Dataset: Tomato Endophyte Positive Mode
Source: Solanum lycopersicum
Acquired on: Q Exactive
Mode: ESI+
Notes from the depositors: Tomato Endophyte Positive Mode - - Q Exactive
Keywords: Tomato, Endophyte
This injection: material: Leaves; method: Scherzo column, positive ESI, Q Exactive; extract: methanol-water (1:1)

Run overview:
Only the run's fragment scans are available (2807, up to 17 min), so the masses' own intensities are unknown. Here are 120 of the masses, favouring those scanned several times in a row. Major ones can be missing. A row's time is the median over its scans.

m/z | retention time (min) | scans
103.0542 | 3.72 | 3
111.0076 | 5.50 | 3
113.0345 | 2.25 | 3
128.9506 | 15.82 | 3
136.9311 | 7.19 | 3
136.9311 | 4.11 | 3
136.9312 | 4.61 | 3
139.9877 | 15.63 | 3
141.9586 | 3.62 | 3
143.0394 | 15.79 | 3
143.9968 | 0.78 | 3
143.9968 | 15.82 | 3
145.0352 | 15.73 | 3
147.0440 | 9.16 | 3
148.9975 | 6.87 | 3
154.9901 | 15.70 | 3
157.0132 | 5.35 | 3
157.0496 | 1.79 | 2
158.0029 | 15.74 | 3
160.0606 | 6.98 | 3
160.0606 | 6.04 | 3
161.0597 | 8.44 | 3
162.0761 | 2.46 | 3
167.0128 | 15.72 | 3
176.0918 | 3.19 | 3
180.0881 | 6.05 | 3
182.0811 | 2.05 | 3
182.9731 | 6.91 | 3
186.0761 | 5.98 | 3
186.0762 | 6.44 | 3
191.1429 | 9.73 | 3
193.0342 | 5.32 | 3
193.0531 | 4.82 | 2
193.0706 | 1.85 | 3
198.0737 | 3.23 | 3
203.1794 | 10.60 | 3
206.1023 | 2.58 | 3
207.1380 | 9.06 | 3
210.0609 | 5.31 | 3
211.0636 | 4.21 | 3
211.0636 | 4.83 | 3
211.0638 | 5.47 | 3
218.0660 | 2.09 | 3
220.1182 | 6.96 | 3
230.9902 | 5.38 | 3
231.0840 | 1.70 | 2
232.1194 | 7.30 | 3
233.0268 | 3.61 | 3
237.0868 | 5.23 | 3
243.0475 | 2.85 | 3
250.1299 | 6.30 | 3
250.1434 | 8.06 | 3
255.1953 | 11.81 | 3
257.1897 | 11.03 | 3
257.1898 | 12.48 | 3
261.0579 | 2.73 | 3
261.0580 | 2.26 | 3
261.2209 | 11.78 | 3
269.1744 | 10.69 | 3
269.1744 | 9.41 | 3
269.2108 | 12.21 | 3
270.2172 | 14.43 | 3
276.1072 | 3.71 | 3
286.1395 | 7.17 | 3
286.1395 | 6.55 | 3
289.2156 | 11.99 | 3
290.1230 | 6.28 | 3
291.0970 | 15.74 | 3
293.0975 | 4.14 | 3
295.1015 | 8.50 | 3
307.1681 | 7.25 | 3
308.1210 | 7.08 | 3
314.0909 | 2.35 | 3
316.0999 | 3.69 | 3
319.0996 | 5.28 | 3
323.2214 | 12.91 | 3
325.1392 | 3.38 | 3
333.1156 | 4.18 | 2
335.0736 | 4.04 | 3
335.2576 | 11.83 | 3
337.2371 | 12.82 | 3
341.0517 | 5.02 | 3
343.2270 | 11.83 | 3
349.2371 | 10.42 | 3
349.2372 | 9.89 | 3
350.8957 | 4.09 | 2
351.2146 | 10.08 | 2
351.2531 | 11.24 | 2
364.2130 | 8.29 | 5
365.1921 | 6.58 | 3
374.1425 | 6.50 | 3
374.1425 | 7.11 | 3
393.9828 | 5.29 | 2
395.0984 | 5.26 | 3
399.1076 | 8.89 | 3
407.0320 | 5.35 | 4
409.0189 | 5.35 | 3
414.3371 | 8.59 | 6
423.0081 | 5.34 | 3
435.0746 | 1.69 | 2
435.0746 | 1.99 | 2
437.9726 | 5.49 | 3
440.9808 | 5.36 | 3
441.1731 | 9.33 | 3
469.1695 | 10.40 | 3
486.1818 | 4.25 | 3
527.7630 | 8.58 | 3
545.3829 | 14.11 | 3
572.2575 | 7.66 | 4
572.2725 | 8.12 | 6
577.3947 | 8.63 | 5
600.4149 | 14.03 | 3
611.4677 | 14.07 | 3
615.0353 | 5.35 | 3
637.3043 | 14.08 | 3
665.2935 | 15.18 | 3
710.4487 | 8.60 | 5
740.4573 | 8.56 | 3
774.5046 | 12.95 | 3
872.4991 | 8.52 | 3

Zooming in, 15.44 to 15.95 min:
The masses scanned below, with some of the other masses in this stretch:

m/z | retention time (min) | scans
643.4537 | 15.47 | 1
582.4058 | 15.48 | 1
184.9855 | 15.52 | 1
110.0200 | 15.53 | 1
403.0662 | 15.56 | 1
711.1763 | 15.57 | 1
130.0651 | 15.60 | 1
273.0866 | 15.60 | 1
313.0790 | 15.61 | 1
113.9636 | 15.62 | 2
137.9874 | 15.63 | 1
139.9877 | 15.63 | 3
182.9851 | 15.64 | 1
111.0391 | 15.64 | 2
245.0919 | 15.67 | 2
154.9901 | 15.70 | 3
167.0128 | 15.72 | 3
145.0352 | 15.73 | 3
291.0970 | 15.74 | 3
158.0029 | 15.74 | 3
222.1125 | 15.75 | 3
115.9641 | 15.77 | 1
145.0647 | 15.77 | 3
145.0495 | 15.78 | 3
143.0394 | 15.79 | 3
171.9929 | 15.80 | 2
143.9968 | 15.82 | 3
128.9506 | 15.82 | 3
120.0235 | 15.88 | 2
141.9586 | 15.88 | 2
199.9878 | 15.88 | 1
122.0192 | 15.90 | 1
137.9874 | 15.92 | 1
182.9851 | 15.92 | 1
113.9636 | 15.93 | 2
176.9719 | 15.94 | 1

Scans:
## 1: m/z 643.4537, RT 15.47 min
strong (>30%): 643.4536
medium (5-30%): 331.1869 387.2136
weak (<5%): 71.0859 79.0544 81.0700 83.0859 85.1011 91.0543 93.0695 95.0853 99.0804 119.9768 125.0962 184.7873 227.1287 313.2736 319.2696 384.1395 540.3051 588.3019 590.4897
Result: Best ion formula, uncertain: C37H64NaO7+. Estimated probability 0.71.
Peak assignments:
  71.0859 C5H11+
  79.0544 C6H7+
  81.0700 C6H9+
  83.0859 C6H11+
  85.1011 C6H13+
  91.0543 C7H7+
  93.0695 C7H9+
  95.0853 C7H11+
  99.0804 C6H11O+
  125.0962 C8H13O+
  227.1287 C12H19O4+
  313.2736 C19H37O3+
  331.1869 C18H28NaO4+
  387.2136 C21H32NaO5+
  643.4536 precursor

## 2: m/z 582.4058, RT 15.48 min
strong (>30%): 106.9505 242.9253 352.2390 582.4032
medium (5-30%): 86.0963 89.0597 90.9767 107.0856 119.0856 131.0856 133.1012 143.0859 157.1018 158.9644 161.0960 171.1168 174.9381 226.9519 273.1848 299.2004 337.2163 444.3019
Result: Fragments with one fitting formula: 171.1168 C13H15+, 157.1018 C12H13+, 143.0859 C11H11+, 133.1012 C10H13+, 131.0856 C10H11+, 119.0856 C9H11+, 107.0856 C8H11+, 89.0597 C4H9O2+, 86.0963 C5H12N+. Possible markers: 89.0597 (polyethylene glycol unit), 86.0963 (leucine or isoleucine immonium).

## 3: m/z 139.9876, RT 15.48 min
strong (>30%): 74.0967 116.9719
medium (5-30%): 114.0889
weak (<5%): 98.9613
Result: Reads as inorganic or metal-containing ion. Estimated probability 0.80.

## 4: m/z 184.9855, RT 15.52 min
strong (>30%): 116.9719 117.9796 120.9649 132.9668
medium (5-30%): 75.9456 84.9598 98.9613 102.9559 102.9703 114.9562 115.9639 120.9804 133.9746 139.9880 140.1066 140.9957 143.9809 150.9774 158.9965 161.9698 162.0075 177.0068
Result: Reads as inorganic or metal-containing ion. Estimated probability 0.80.

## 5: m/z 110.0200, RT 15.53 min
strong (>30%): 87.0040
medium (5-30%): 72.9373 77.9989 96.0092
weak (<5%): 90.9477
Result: Reads as inorganic or metal-containing ion. Estimated probability 0.92.

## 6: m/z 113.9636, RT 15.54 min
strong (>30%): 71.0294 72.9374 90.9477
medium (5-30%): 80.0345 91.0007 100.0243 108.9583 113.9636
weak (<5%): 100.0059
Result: Probably not a sample metabolite as such: iron adduct ion, FeC2H4NO+. Estimated probability 0.97.

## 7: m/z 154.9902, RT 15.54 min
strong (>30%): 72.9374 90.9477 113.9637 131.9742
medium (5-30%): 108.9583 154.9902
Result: Reads as inorganic or metal-containing ion. Estimated probability 0.80.

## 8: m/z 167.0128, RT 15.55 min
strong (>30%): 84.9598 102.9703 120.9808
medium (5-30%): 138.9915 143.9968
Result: Reads as inorganic or metal-containing ion. Estimated probability 0.80.

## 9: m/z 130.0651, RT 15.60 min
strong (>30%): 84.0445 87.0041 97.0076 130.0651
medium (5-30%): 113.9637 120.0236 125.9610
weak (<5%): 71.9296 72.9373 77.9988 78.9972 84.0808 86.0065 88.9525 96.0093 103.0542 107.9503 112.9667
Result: Best ion formula, uncertain: C9H8N+. Possibly formed in the source. Some main peaks are unassigned, so the spectrum may be mixed.

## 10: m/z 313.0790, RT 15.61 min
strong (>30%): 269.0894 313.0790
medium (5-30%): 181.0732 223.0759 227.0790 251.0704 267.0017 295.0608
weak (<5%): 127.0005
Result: [M+Na]+ of C14H14N2O5; probably Malonyltryptophan, O=C(O)CC(=O)NC(Cc1c[nH]c2ccccc12)C(=O)O or a near isomer. Estimated probability 0.90.
Peak assignments:
  127.0005 C3H4NaO4+ (C11H10N2O lost)
  181.0732 C10H10N2Na+ (C4H4O5 lost)
  227.0790 C11H12N2NaO2+ (C3H2O3 lost)
  269.0894 C13H14N2NaO3+ (CO2 lost)
  313.0790 precursor
Ranked candidates for C14H14N2O5 [M+Na]+:
  Malonyltryptophan, O=C(O)CC(=O)NC(Cc1c[nH]c2ccccc12)C(=O)O 0.48
  something else 0.52

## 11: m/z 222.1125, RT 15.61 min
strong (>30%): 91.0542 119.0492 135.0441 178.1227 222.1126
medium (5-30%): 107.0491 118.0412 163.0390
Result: Ion formula C12H16NO3+; adduct and structure open. Estimated probability 1.00.
Peak assignments:
  91.0542 C7H7+ (C5H9NO3 lost)
  107.0491 C7H7O+ (C5H9NO2 lost)
  118.0412 C8H6O+•
  119.0492 C8H7O+ (C4H9NO2 lost)
  135.0441 C8H7O2+ (C4H9NO lost)
  163.0390 C9H7O3+ (C3H9N lost)
  178.1227 C11H16NO+ (CO2 lost)
  222.1126 precursor

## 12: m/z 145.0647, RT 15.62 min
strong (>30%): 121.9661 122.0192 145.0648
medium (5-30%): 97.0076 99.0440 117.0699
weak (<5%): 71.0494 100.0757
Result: Best ion formula, uncertain: C10H9O+. Another ion of the same compound would help confirm this. Some main peaks are unassigned, so the spectrum may be mixed.

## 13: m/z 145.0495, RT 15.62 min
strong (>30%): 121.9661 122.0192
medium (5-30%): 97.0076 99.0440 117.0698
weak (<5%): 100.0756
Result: Ion formula C6H9O4+; adduct and structure open. Some main peaks are unassigned, so the spectrum may be mixed.

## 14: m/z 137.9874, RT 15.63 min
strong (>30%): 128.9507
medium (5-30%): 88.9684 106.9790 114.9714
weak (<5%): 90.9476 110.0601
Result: Reads as inorganic or metal-containing ion. Estimated probability 0.80.

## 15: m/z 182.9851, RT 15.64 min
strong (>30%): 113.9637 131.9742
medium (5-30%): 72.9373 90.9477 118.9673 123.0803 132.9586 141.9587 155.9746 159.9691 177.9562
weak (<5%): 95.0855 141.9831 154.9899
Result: Reads as inorganic or metal-containing ion. Estimated probability 0.80.

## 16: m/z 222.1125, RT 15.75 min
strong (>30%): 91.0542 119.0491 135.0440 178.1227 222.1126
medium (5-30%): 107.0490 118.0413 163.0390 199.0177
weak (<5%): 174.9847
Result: Ion formula C12H16NO3+; adduct and structure open. Estimated probability 1.00.
Peak assignments:
  91.0542 C7H7+ (C5H9NO3 lost)
  107.0490 C7H7O+ (C5H9NO2 lost)
  118.0413 C8H6O+•
  119.0491 C8H7O+ (C4H9NO2 lost)
  135.0440 C8H7O2+ (C4H9NO lost)
  163.0390 C9H7O3+ (C3H9N lost)
  178.1227 C11H16NO+ (CO2 lost)
  222.1126 precursor

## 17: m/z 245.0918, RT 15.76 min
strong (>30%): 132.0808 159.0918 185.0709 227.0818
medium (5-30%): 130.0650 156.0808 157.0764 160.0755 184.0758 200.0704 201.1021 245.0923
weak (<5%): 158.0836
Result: Ion formula C13H13N2O3+; adduct and structure open. Estimated probability 1.00.
Peak assignments:
  130.0650 C9H8N+ (C4H5NO3 lost)
  132.0808 C9H10N+ (C4H3NO3 lost)
  156.0808 C11H10N+ (C2H3NO3 lost)
  157.0764 C10H9N2+ (C3H4O3 lost)
  159.0918 C10H11N2+ (C3H2O3 lost)
  160.0755 C10H10NO+ (C3H3NO2 lost)
  184.0758 C12H10NO+ (CH3NO2 lost)
  185.0709 C11H9N2O+ (C2H4O2 lost)
  200.0704 C12H10NO2+ (CH3NO lost)
  201.1021 C12H13N2O+ (CO2 lost)
  227.0818 C13H11N2O2+ (H2O lost)
  245.0923 precursor

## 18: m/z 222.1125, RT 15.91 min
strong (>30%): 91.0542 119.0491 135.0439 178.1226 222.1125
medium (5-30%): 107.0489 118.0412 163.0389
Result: Ion formula C12H16NO3+; adduct and structure open. Estimated probability 1.00.
Peak assignments:
  91.0542 C7H7+ (C5H9NO3 lost)
  107.0489 C7H7O+ (C5H9NO2 lost)
  118.0412 C8H6O+•
  119.0491 C8H7O+ (C4H9NO2 lost)
  135.0439 C8H7O2+ (C4H9NO lost)
  163.0389 C9H7O3+ (C3H9N lost)
  178.1226 C11H16NO+ (CO2 lost)
  222.1125 precursor

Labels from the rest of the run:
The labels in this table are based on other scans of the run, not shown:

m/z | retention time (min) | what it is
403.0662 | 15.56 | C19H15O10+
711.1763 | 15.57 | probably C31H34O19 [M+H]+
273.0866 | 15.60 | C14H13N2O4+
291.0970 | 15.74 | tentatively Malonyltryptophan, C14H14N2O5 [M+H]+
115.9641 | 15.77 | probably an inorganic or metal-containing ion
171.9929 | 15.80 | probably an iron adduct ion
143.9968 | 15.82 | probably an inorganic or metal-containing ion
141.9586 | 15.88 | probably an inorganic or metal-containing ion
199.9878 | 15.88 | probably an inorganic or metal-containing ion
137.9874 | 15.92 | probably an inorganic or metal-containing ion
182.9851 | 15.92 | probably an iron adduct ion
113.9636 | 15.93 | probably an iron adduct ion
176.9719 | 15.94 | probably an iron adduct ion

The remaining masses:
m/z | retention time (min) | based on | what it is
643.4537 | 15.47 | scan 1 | tentatively C37H64NaO7+
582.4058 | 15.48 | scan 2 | unknown
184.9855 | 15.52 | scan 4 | probably an inorganic or metal-containing ion
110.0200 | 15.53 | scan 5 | probably an inorganic or metal-containing ion
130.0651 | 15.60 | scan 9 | tentatively C9H8N+ (the spectrum may be mixed)
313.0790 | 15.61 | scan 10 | likely Malonyltryptophan or an isomer, C14H14N2O5 [M+Na]+
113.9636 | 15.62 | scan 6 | probably an iron adduct ion
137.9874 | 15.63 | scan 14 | probably an inorganic or metal-containing ion
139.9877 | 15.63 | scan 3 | probably an inorganic or metal-containing ion
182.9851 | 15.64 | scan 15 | probably an inorganic or metal-containing ion
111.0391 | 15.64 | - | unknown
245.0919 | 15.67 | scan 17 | C13H13N2O3+
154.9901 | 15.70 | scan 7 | probably an inorganic or metal-containing ion
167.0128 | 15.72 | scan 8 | probably an inorganic or metal-containing ion
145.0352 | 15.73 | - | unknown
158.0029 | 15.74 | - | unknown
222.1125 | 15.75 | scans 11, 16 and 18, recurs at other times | C12H16NO3+ (perhaps background, or a peak's tail)
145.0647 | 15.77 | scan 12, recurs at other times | tentatively C10H9O+ (the spectrum may be mixed) (perhaps background, or a peak's tail)
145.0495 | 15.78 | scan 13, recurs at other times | probably C6H9O4+ (the spectrum may be mixed) (perhaps background, or a peak's tail)
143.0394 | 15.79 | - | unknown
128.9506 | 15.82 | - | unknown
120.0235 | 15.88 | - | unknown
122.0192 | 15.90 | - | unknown